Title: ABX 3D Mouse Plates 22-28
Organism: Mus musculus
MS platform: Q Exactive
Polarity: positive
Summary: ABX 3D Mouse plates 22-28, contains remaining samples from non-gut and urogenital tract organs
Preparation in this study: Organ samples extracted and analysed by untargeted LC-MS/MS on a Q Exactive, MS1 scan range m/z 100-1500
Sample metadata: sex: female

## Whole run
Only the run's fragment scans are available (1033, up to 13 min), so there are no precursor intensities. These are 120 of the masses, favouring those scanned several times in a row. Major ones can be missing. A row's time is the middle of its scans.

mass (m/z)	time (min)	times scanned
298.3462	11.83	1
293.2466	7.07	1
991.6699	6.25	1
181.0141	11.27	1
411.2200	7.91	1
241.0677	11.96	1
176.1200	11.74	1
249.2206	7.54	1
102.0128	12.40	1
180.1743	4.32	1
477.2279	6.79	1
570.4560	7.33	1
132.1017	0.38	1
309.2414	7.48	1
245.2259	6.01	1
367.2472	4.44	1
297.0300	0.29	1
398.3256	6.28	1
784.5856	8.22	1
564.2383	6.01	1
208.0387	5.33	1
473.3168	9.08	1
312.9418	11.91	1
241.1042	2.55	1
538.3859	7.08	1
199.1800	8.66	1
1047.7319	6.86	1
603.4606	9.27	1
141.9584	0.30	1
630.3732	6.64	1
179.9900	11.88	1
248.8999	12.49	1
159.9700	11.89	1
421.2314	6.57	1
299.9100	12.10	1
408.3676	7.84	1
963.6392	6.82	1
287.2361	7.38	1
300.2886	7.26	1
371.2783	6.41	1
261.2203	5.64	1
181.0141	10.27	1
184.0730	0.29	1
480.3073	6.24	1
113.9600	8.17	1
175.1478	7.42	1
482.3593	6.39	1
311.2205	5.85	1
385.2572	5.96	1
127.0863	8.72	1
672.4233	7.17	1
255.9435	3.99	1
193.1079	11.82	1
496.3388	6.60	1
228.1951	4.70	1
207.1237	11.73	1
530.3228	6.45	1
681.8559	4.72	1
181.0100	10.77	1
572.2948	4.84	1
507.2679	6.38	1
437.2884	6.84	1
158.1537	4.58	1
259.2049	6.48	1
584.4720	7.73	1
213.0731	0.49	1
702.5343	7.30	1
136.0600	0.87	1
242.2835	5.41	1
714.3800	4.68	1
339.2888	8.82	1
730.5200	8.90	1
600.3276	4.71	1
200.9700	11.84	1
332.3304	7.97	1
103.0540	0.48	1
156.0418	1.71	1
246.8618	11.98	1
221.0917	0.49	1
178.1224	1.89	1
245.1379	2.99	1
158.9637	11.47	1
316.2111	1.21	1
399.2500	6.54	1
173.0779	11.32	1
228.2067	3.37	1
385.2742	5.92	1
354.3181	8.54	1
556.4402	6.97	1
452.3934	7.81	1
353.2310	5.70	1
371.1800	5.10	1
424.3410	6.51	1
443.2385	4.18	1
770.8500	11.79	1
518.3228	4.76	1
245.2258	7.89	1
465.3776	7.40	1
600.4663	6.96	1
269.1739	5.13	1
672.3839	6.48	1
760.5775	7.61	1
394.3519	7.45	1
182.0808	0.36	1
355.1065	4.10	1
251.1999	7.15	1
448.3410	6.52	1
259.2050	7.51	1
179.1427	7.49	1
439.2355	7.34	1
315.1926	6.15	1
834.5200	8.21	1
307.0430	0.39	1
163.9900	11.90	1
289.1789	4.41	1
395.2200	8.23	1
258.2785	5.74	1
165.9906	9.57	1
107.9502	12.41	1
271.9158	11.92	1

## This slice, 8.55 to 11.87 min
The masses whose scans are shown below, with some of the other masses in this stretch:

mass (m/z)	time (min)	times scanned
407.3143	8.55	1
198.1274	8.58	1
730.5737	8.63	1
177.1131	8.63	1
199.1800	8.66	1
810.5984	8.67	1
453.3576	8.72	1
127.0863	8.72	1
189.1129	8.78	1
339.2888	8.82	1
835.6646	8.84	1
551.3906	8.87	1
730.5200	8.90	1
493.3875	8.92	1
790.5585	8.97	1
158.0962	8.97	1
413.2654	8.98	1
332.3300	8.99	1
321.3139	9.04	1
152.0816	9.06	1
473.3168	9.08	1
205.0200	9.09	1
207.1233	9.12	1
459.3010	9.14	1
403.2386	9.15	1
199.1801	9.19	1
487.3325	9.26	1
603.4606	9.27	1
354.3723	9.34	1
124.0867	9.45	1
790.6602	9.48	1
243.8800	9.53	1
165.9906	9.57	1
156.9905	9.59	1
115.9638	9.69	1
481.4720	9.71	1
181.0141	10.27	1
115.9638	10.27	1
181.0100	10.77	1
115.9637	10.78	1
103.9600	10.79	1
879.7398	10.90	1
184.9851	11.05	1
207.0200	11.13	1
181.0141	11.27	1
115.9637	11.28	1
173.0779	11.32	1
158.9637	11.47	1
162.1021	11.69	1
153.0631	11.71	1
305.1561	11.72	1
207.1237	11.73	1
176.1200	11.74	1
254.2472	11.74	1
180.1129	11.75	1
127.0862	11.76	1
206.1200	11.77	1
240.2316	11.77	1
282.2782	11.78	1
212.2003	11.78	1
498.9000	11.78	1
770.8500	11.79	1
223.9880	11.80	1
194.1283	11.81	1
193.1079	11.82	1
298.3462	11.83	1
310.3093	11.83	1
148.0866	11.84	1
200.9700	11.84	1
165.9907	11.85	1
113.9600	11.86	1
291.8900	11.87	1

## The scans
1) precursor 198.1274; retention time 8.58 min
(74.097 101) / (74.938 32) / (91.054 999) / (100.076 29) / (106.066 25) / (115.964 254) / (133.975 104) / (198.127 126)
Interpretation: Ion formula C14H16N+; adduct and structure open. Class: Benzene and substituted derivatives.
Assigned peaks:
  m/z 91.054 C7H7+
  m/z 198.127 precursor

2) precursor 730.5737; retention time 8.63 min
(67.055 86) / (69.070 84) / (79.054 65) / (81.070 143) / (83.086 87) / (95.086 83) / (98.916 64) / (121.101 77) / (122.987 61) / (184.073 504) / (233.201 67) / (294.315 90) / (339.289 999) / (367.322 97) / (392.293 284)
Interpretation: Ion formula C41H81NO7P+; adduct and structure open. Class: Glycerophospholipids.
Assigned peaks:
  m/z 67.055 C5H7+
  m/z 69.070 C5H9+
  m/z 79.054 C6H7+
  m/z 81.070 C6H9+
  m/z 83.086 C6H11+
  m/z 95.086 C7H11+
  m/z 121.101 C9H13+
  m/z 184.073 C5H15NO4P+
  m/z 294.315 C20H40N+
  m/z 339.289 C21H39O3+

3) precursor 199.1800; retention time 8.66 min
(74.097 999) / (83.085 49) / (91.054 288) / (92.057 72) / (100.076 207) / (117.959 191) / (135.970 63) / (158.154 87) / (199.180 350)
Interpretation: C11H23N2O+; most likely C11H22N2O as [M+H]+. No structure assigned. Class: Organic carbonic acids and derivatives.
Assigned peaks:
  m/z 74.097 C4H12N+
  m/z 83.085 C6H11+
  m/z 91.054 C7H7+
  m/z 100.076 C5H10NO+ loss of C6H13N
  m/z 158.154 C9H20NO+ loss of C2H3N
  m/z 199.180 precursor
Possible structures for C11H22N2O [M+H]+ (probability):
  3-cyclohexyl-1,1-diethylurea, CCN(CC)C(=O)NC1CCCCC1: 0.38
  other: 0.62

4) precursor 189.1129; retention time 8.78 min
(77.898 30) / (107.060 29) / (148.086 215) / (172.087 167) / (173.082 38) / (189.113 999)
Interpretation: Ion formula C10H13N4+; adduct and structure open.
Assigned peaks:
  m/z 107.060 C6H7N2+ loss of C4H6N2
  m/z 148.086 C8H10N3+ loss of C2H3N
  m/z 172.087 C10H10N3+ loss of NH3
  m/z 173.082 C9H9N4+ loss of CH4
  m/z 189.113 precursor

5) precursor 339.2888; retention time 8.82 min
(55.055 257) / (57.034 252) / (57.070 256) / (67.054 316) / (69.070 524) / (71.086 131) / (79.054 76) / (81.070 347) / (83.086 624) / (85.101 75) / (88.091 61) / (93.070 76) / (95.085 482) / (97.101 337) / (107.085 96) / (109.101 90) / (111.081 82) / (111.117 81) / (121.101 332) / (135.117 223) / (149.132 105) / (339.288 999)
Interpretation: C21H39O3+; most likely C21H40O4 as [M+H-H2O]+. No structure assigned. Class: Glycerolipids.
Assigned peaks:
  m/z 55.055 C4H7+
  m/z 57.034 C3H5O+
  m/z 57.070 C4H9+
  m/z 67.054 C5H7+
  m/z 69.070 C5H9+
  m/z 71.086 C5H11+
  m/z 79.054 C6H7+
  m/z 81.070 C6H9+
  m/z 83.086 C6H11+
  m/z 85.101 C6H13+
  m/z 93.070 C7H9+
  m/z 95.085 C7H11+
  m/z 97.101 C7H13+
  m/z 107.085 C8H11+
  m/z 109.101 C8H13+
  m/z 111.081 C7H11O+
  m/z 111.117 C8H15+
  m/z 121.101 C9H13+
  m/z 135.117 C10H15+
  m/z 149.132 C11H17+
  m/z 339.288 precursor

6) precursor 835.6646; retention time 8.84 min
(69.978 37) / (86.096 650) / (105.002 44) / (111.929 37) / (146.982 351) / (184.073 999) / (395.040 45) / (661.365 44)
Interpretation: Tentative composition C47H93N2NaO6P+.
Assigned peaks:
  m/z 86.096 C5H12N+
  m/z 146.982 C2H5NaO4P+

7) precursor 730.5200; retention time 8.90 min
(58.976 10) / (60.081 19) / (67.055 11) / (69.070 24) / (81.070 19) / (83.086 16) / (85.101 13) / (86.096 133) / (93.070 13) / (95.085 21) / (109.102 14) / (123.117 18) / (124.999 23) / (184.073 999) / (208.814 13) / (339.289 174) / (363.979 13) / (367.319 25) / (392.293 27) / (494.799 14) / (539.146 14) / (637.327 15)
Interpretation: Low-mass fragments fit 86.096 C5H12N+. Candidate ion formulas, none certain: C36H77NO11P+ 0.23. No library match.

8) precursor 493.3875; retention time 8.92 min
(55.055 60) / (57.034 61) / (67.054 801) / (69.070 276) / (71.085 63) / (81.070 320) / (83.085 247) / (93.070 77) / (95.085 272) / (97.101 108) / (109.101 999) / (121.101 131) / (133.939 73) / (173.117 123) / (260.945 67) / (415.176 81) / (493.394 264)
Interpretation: Ion formula C30H53O5+; adduct and structure open.
Assigned peaks:
  m/z 55.055 C4H7+
  m/z 57.034 C3H5O+
  m/z 67.054 C5H7+
  m/z 69.070 C5H9+
  m/z 71.085 C5H11+
  m/z 81.070 C6H9+
  m/z 83.085 C6H11+
  m/z 93.070 C7H9+
  m/z 95.085 C7H11+
  m/z 97.101 C7H13+
  m/z 109.101 C8H13+
  m/z 121.101 C9H13+
  m/z 173.117 C9H17O3+

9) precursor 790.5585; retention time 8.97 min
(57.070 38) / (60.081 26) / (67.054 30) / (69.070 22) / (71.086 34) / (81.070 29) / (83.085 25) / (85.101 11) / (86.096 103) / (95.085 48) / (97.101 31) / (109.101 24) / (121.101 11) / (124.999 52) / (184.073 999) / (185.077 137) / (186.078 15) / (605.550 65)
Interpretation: C42H81NO10P+; most likely C42H80NO10P as [M+H]+. No structure assigned. Class: Glycerophospholipids.
Assigned peaks:
  m/z 86.096 C5H12N+
  m/z 95.085 C7H11+
  m/z 124.999 C2H6O4P+
  m/z 184.073 C5H15NO4P+
  m/z 605.550 C39H73O4+

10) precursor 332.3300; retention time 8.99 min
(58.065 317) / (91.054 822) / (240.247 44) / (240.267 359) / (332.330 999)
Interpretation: Benzyl-dimethyl-tetradecylammonium, CCCCCCCCCCCCCC[N+](C)(C)Cc1ccccc1 or a close isomer (C23H42N, [M]+). Class: Benzene and substituted derivatives.
Assigned peaks:
  m/z 58.065 C3H8N+
  m/z 91.054 C7H7+
  m/z 240.267 C16H34N+ loss of C7H8
  m/z 332.330 precursor

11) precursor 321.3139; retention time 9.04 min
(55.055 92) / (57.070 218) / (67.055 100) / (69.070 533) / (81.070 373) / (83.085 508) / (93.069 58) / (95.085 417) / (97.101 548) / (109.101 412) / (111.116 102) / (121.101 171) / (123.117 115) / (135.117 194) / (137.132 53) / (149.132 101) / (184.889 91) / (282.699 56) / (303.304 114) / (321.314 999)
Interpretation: Ion formula C22H41O+; adduct and structure open. Class: Fatty Acyls.
Assigned peaks:
  m/z 55.055 C4H7+
  m/z 57.070 C4H9+
  m/z 67.055 C5H7+
  m/z 69.070 C5H9+
  m/z 81.070 C6H9+
  m/z 83.085 C6H11+
  m/z 93.069 C7H9+
  m/z 95.085 C7H11+
  m/z 97.101 C7H13+
  m/z 109.101 C8H13+
  m/z 111.116 C8H15+
  m/z 121.101 C9H13+
  m/z 123.117 C9H15+
  m/z 135.117 C10H15+
  m/z 137.132 C10H17+
  m/z 149.132 C11H17+
  m/z 303.304 C22H39+ loss of H2O
  m/z 321.314 precursor

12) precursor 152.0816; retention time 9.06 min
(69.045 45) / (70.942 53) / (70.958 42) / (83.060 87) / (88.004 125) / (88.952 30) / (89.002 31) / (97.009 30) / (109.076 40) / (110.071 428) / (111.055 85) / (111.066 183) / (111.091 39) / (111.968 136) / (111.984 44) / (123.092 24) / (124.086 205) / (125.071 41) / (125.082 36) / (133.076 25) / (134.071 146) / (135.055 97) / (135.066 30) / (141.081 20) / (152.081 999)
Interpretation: Ion formula C7H10N3O+; adduct and structure open.
Assigned peaks:
  m/z 69.045 C3H5N2+ loss of C4H5NO
  m/z 83.060 C4H7N2+ loss of C3H3NO
  m/z 109.076 C6H9N2+ loss of HNCO
  m/z 110.071 C5H8N3+ loss of C2H2O
  m/z 111.055 C5H7N2O+ loss of C2H3N
  m/z 124.086 C6H10N3+ loss of CO
  m/z 125.071 C6H9N2O+ loss of HCN
  m/z 134.071 C7H8N3+ loss of H2O
  m/z 135.055 C7H7N2O+ loss of NH3
  m/z 152.081 precursor

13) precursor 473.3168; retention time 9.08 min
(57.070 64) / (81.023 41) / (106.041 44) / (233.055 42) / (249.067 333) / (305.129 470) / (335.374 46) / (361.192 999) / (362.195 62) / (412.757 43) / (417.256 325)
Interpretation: C29H46O3P+; most likely C29H45O3P as [M+H]+. No structure assigned. Class: Benzene and substituted derivatives.
Assigned peaks:
  m/z 57.070 C4H9+
  m/z 249.067 C13H14O3P+
  m/z 305.129 C17H22O3P+
  m/z 361.192 C21H30O3P+
  m/z 417.256 C25H38O3P+ loss of C4H8
Possible structures for C29H45O3P [M+H]+ (probability):
  CC(C)(C)c1ccc(OP(C)(=O)Oc2ccc(C(C)(C)C)cc2C(C)(C)C)c(C(C)(C)C)c1: 0.25
  bis(2,4-ditert-butylphenyl) methyl phosphite, COP(Oc1ccc(C(C)(C)C)cc1C(C)(C)C)Oc1ccc(C(C)(C)C)cc1C(C)(C)C: 0.14
  Cc1cc(C(C)(C)C)c(OP(O)Oc2ccc(C(C)(C)C)cc2C(C)(C)C)c(C(C)(C)C)c1: 0.11
  other: 0.50

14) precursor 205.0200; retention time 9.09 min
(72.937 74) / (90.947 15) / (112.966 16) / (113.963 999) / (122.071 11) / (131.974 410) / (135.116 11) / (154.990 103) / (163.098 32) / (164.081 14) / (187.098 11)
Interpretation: Reads as inorganic or metal-containing ion.

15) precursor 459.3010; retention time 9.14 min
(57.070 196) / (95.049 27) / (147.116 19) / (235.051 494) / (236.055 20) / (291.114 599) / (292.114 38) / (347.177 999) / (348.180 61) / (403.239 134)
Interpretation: C28H44O3P+; most likely C28H43O3P as [M+H]+. No structure assigned. Class: Benzene and substituted derivatives.
Assigned peaks:
  m/z 57.070 C4H9+
  m/z 235.051 C12H12O3P+
  m/z 291.114 C16H20O3P+
  m/z 347.177 C20H28O3P+
  m/z 403.239 C24H36O3P+ loss of C4H8
Possible structures for C28H43O3P [M+H]+ (probability):
  bis(2,4-ditert-butylphenyl) hydrogen phosphite, CC(C)(C)c1ccc(OP(O)Oc2ccc(C(C)(C)C)cc2C(C)(C)C)c(C(C)(C)C)c1: 0.49
  bis(3,5-ditert-butylphenyl) hydrogen phosphite, CC(C)(C)c1cc(OP(O)Oc2cc(C(C)(C)C)cc(C(C)(C)C)c2)cc(C(C)(C)C)c1: 0.03
  bis(3,4-ditert-butylphenyl) hydrogen phosphite, CC(C)(C)c1ccc(OP(O)Oc2ccc(C(C)(C)C)c(C(C)(C)C)c2)cc1C(C)(C)C: 0.03
  other: 0.45

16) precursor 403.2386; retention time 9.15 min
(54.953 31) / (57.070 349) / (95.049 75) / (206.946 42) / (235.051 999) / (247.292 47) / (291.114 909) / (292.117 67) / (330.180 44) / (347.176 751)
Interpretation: C24H36O3P+; most likely C24H35O3P as [M+H]+. No structure assigned. Class: Benzene and substituted derivatives.
Assigned peaks:
  m/z 57.070 C4H9+
  m/z 235.051 C12H12O3P+
  m/z 291.114 C16H20O3P+
  m/z 347.176 C20H28O3P+ loss of C4H8
Possible structures for C24H35O3P [M+H]+ (probability):
  CC(C)(C)c1ccc(OP(O)Oc2ccc(C(C)(C)C)cc2C(C)(C)C)cc1: 0.12
  CC(C)(C)c1ccc(OP(O)Oc2ccccc2C(C)(C)C)c(C(C)(C)C)c1: 0.09
  CCCCOP(Oc1ccc(C(C)(C)C)cc1)Oc1ccc(C(C)(C)C)cc1 (in silico): 0.04
  other: 0.75

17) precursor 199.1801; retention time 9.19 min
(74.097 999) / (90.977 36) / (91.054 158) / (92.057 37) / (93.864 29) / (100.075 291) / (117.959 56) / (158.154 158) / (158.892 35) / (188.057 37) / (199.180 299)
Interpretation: C11H23N2O+; most likely C11H22N2O as [M+H]+. No structure assigned. Class: Organic carbonic acids and derivatives.
Assigned peaks:
  m/z 74.097 C4H12N+
  m/z 91.054 C7H7+
  m/z 100.075 C5H10NO+ loss of C6H13N
  m/z 158.154 C9H20NO+ loss of C2H3N
  m/z 199.180 precursor
Possible structures for C11H22N2O [M+H]+ (probability):
  3-cyclohexyl-1,1-diethylurea, CCN(CC)C(=O)NC1CCCCC1: 0.38
  other: 0.62

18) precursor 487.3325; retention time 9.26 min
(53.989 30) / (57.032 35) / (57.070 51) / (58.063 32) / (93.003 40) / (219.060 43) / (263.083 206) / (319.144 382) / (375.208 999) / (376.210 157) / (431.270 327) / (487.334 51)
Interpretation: C30H48O3P+; most likely C30H47O3P as [M+H]+. No structure assigned. Class: Benzene and substituted derivatives.
Assigned peaks:
  m/z 57.070 C4H9+
  m/z 263.083 C14H16O3P+
  m/z 319.144 C18H24O3P+
  m/z 375.208 C22H32O3P+
  m/z 431.270 C26H40O3P+ loss of C4H8
  m/z 487.334 precursor
Possible structures for C30H47O3P [M+H]+ (probability):
  CCP(=O)(Oc1ccc(C(C)(C)C)cc1C(C)(C)C)Oc1ccc(C(C)(C)C)cc1C(C)(C)C (in silico): 0.08
  bis(2,4-ditert-butyl-6-methylphenyl) hydrogen phosphite, Cc1cc(C(C)(C)C)cc(C(C)(C)C)c1OP(O)Oc1c(C)cc(C(C)(C)C)cc1C(C)(C)C: 0.06
  bis(2,4-ditert-butylphenyl) ethyl phosphite, CCOP(Oc1ccc(C(C)(C)C)cc1C(C)(C)C)Oc1ccc(C(C)(C)C)cc1C(C)(C)C: 0.04
  bis(2,6-ditert-butyl-4-methylphenyl) hydrogen phosphite, Cc1cc(C(C)(C)C)c(OP(O)Oc2c(C(C)(C)C)cc(C)cc2C(C)(C)C)c(C(C)(C)C)c1: 0.04
  other: 0.78

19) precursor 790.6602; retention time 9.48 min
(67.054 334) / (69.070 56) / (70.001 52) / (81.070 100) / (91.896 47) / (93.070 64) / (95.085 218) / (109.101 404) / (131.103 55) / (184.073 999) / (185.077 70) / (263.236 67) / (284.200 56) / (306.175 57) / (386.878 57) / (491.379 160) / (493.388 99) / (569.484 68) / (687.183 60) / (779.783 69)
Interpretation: Low-mass fragments fit 109.101 C8H13+, 95.085 C7H11+, 93.070 C7H9+, 81.070 C6H9+, 69.070 C5H9+, 67.054 C5H7+. Formula: undetermined. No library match.

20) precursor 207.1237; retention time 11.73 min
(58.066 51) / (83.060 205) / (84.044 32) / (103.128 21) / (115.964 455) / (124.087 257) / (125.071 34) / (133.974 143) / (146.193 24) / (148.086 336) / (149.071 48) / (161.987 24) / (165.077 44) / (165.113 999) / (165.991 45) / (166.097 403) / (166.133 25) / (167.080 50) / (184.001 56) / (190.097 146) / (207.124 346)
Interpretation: Ion formula C10H15N4O+; adduct and structure open.
Assigned peaks:
  m/z 58.066 C3H8N+
  m/z 83.060 C4H7N2+
  m/z 124.087 C6H10N3+ loss of C4H5NO
  m/z 148.086 C8H10N3+ loss of C2H5NO
  m/z 149.071 C8H9N2O+ loss of C2H6N2
  m/z 165.077 C7H9N4O+ loss of C3H6
  m/z 165.113 C8H13N4+ loss of C2H2O
  m/z 166.097 C8H12N3O+ loss of C2H3N
  m/z 190.097 C10H12N3O+ loss of NH3
  m/z 207.124 precursor

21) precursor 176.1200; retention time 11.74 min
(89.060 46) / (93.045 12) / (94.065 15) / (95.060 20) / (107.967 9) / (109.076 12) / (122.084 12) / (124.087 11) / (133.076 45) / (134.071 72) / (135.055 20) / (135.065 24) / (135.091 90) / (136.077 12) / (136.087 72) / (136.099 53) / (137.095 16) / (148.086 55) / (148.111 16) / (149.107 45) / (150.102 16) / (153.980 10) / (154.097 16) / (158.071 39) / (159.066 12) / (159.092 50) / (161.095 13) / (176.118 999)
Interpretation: Ion formula C10H14N3+; adduct and structure open.
Assigned peaks:
  m/z 93.045 C5H5N2+ loss of C5H9N
  m/z 94.065 C6H8N+ loss of C4H6N2
  m/z 95.060 C5H7N2+ loss of C5H7N
  m/z 109.076 C6H9N2+ loss of C4H5N
  m/z 122.084 C7H10N2+•
  m/z 124.087 C6H10N3+ loss of C4H4
  m/z 133.076 C8H9N2+ loss of C2H5N
  m/z 134.071 C7H8N3+ loss of C3H6
  m/z 135.091 C8H11N2+ loss of C2H3N
  m/z 136.087 C7H10N3+ loss of C3H4
  m/z 136.099 C8H12N2+•
  m/z 137.095 C7H11N3+•
  m/z 148.086 C8H10N3+ loss of C2H4
  m/z 149.107 C9H13N2+ loss of HCN
  m/z 150.102 C8H12N3+ loss of C2H2
  m/z 159.092 C10H11N2+ loss of NH3
  m/z 176.118 precursor

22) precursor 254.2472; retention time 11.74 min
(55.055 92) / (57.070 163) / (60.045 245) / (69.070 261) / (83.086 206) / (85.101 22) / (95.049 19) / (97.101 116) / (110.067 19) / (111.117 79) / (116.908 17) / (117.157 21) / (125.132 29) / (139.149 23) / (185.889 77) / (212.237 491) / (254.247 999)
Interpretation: Ion formula C16H32NO+; adduct and structure open.
Assigned peaks:
  m/z 55.055 C4H7+
  m/z 57.070 C4H9+
  m/z 60.045 C2H6NO+
  m/z 69.070 C5H9+
  m/z 83.086 C6H11+
  m/z 85.101 C6H13+
  m/z 97.101 C7H13+
  m/z 111.117 C8H15+
  m/z 125.132 C9H17+
  m/z 139.149 C10H19+
  m/z 212.237 C14H30N+ loss of C2H2O
  m/z 254.247 precursor

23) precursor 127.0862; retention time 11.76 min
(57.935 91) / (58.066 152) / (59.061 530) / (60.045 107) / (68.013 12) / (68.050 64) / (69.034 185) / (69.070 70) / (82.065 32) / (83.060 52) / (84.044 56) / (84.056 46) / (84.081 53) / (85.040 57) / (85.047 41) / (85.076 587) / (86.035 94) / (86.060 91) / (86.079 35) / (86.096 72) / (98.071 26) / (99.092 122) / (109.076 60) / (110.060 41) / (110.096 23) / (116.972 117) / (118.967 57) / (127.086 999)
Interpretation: C6H11N2O+; most likely C6H10N2O as [M+H]+. No structure assigned.
Assigned peaks:
  m/z 58.066 C3H8N+ loss of C3H3NO
  m/z 59.061 C2H7N2+ loss of C4H4O
  m/z 60.045 C2H6NO+ loss of C4H5N
  m/z 68.050 C4H6N+ loss of C2H5NO
  m/z 69.034 C4H5O+ loss of C2H6N2
  m/z 69.070 C5H9+ loss of CH2N2O
  m/z 82.065 C5H8N+ loss of CH3NO
  m/z 83.060 C4H7N2+ loss of C2H4O
  m/z 84.044 C4H6NO+ loss of C2H5N
  m/z 84.081 C5H10N+ loss of HNCO
  m/z 85.040 C3H5N2O+ loss of C3H6
  m/z 85.076 C4H9N2+ loss of C2H2O
  m/z 86.060 C4H8NO+ loss of C2H3N
  m/z 99.092 C5H11N2+ loss of CO
  m/z 109.076 C6H9N2+ loss of H2O
  m/z 110.060 C6H8NO+ loss of NH3
  m/z 127.086 precursor
Possible structures for C6H10N2O [M+H]+ (probability):
  2,4-dimethyl-4,5-dihydro-1H-pyrimidin-6-one, CC1=NC(C)CC(=O)N1: 0.45
  2-methyl-1,4,5,6-tetrahydro-1,3-diazepin-7-one, CC1=NCCCC(=O)N1: 0.06
  other: 0.49

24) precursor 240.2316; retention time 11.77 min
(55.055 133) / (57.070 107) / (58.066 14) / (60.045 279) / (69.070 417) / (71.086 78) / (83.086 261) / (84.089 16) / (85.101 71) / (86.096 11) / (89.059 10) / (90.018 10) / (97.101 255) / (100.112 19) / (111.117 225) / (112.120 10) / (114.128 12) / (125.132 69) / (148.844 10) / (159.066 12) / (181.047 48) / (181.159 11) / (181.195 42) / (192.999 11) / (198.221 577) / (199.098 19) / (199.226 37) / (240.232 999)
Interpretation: Ion formula C15H30NO+; adduct and structure open.
Assigned peaks:
  m/z 55.055 C4H7+
  m/z 57.070 C4H9+
  m/z 60.045 C2H6NO+
  m/z 69.070 C5H9+
  m/z 71.086 C5H11+
  m/z 83.086 C6H11+
  m/z 85.101 C6H13+
  m/z 97.101 C7H13+
  m/z 111.117 C8H15+
  m/z 125.132 C9H17+
  m/z 181.195 C13H25+ loss of C2H5NO
  m/z 198.221 C13H28N+ loss of C2H2O
  m/z 240.232 precursor

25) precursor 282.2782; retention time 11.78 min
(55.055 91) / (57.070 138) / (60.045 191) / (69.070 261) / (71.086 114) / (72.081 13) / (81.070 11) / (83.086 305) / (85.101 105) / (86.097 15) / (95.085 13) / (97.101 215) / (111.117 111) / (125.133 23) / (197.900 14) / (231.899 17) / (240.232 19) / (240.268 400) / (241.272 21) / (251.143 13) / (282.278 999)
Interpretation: Ion formula C18H36NO+; adduct and structure open.
Assigned peaks:
  m/z 55.055 C4H7+
  m/z 57.070 C4H9+
  m/z 60.045 C2H6NO+
  m/z 69.070 C5H9+
  m/z 71.086 C5H11+
  m/z 83.086 C6H11+
  m/z 85.101 C6H13+
  m/z 97.101 C7H13+
  m/z 111.117 C8H15+
  m/z 125.133 C9H17+
  m/z 240.232 C15H30NO+ loss of C3H6
  m/z 240.268 C16H34N+ loss of C2H2O
  m/z 282.278 precursor
Possible structures (probability):
  N-[(E)-hexadec-2-enyl]acetamide, CCCCCCCCCCCCCC=CCNC(C)=O as [M+H]+: 0.44
  N-[(2S,3R)-3-hydroxyhexadecan-2-yl]acetamide, CCCCCCCCCCCCCC(O)C(C)NC(C)=O as [M+H-H2O]+: 0.08
  other: 0.48

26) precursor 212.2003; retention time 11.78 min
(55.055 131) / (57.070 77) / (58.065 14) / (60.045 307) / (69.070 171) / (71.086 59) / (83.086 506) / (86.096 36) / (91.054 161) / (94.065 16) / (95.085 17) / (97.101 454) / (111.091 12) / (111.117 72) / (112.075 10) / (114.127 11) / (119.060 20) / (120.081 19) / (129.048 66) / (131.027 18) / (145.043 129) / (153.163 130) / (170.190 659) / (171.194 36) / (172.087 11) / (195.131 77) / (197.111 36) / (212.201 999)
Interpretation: Ion formula C13H26NO+; adduct and structure open.
Assigned peaks:
  m/z 55.055 C4H7+
  m/z 57.070 C4H9+
  m/z 60.045 C2H6NO+
  m/z 69.070 C5H9+
  m/z 71.086 C5H11+
  m/z 83.086 C6H11+
  m/z 86.096 C5H12N+
  m/z 91.054 C7H7+
  m/z 97.101 C7H13+
  m/z 111.117 C8H15+
  m/z 153.163 C11H21+ loss of C2H5NO
  m/z 170.190 C11H24N+ loss of C2H2O
  m/z 212.201 precursor

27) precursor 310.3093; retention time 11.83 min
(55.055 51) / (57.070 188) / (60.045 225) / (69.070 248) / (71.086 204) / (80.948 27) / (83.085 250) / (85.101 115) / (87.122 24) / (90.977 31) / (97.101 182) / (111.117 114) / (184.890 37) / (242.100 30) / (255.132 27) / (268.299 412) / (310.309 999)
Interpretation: Ion formula C20H40NO+; adduct and structure open.
Assigned peaks:
  m/z 55.055 C4H7+
  m/z 57.070 C4H9+
  m/z 60.045 C2H6NO+
  m/z 69.070 C5H9+
  m/z 71.086 C5H11+
  m/z 83.085 C6H11+
  m/z 85.101 C6H13+
  m/z 97.101 C7H13+
  m/z 111.117 C8H15+
  m/z 268.299 C18H38N+ loss of C2H2O
  m/z 310.309 precursor

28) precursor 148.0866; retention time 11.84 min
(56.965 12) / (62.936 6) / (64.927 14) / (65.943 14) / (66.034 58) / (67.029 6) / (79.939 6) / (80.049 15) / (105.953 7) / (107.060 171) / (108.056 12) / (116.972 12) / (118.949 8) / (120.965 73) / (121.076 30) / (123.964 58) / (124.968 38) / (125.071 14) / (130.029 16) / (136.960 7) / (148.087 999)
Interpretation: Ion formula C8H10N3+; adduct and structure open.
Assigned peaks:
  m/z 66.034 C4H4N+ loss of C4H6N2
  m/z 80.049 C5H6N+ loss of C3H4N2
  m/z 107.060 C6H7N2+ loss of C2H3N
  m/z 108.056 C5H6N3+ loss of C3H4
  m/z 121.076 C7H9N2+ loss of HCN
  m/z 148.087 precursor

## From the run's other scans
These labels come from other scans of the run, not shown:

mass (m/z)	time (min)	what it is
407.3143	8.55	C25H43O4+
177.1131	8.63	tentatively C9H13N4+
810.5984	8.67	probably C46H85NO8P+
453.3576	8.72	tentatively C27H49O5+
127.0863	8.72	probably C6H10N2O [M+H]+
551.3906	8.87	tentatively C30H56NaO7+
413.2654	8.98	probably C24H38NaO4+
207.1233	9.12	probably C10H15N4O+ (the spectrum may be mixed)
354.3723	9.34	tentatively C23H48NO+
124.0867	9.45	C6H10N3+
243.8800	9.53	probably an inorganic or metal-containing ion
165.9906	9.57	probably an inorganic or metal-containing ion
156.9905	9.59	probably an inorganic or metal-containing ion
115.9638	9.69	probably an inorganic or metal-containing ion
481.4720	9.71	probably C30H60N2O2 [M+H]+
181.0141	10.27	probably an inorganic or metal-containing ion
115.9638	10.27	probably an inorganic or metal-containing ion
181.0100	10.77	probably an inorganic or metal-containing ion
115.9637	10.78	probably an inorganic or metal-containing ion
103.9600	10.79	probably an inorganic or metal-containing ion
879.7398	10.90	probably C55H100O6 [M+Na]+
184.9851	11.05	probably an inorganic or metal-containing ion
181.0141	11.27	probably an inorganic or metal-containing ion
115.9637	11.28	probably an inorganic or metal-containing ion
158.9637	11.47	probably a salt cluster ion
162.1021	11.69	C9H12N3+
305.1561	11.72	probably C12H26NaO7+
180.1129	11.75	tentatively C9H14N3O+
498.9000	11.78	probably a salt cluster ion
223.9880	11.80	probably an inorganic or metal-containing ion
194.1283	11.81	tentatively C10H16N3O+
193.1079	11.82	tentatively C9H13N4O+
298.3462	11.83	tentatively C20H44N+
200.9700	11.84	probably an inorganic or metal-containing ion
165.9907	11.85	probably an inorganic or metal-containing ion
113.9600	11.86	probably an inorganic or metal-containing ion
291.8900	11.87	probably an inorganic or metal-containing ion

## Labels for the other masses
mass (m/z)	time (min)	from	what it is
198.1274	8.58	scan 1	C14H16N+
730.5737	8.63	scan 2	C41H81NO7P+
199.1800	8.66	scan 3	probably C11H22N2O [M+H]+
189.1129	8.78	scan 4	C10H13N4+
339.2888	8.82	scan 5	probably C21H40O4 [M+H-H2O]+
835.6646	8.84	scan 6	tentatively C47H93N2NaO6P+
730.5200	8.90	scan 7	unknown
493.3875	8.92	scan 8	C30H53O5+
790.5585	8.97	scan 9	probably C42H80NO10P [M+H]+
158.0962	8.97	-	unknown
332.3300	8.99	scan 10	Benzyl-dimethyl-tetradecylammonium or an isomer, C23H42N [M]+, usually a lab contaminant
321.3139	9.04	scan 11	C22H41O+
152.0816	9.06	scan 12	C7H10N3O+
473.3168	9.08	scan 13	probably C29H45O3P [M+H]+
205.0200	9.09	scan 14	probably an inorganic or metal-containing ion
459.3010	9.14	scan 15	probably C28H43O3P [M+H]+
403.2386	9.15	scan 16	probably C24H35O3P [M+H]+
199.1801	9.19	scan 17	probably C11H22N2O [M+H]+
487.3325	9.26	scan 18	probably C30H47O3P [M+H]+
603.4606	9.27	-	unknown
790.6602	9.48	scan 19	unknown
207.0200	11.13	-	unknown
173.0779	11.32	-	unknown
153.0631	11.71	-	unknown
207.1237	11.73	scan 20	C10H15N4O+
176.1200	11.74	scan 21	C10H14N3+
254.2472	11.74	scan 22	C16H32NO+
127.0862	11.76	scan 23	probably C6H10N2O [M+H]+
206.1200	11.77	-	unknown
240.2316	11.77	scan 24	C15H30NO+
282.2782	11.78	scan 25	C18H36NO+
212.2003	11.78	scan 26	C13H26NO+
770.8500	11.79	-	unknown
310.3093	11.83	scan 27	C20H40NO+
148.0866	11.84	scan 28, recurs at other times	C8H10N3+ (perhaps background, or a peak's tail)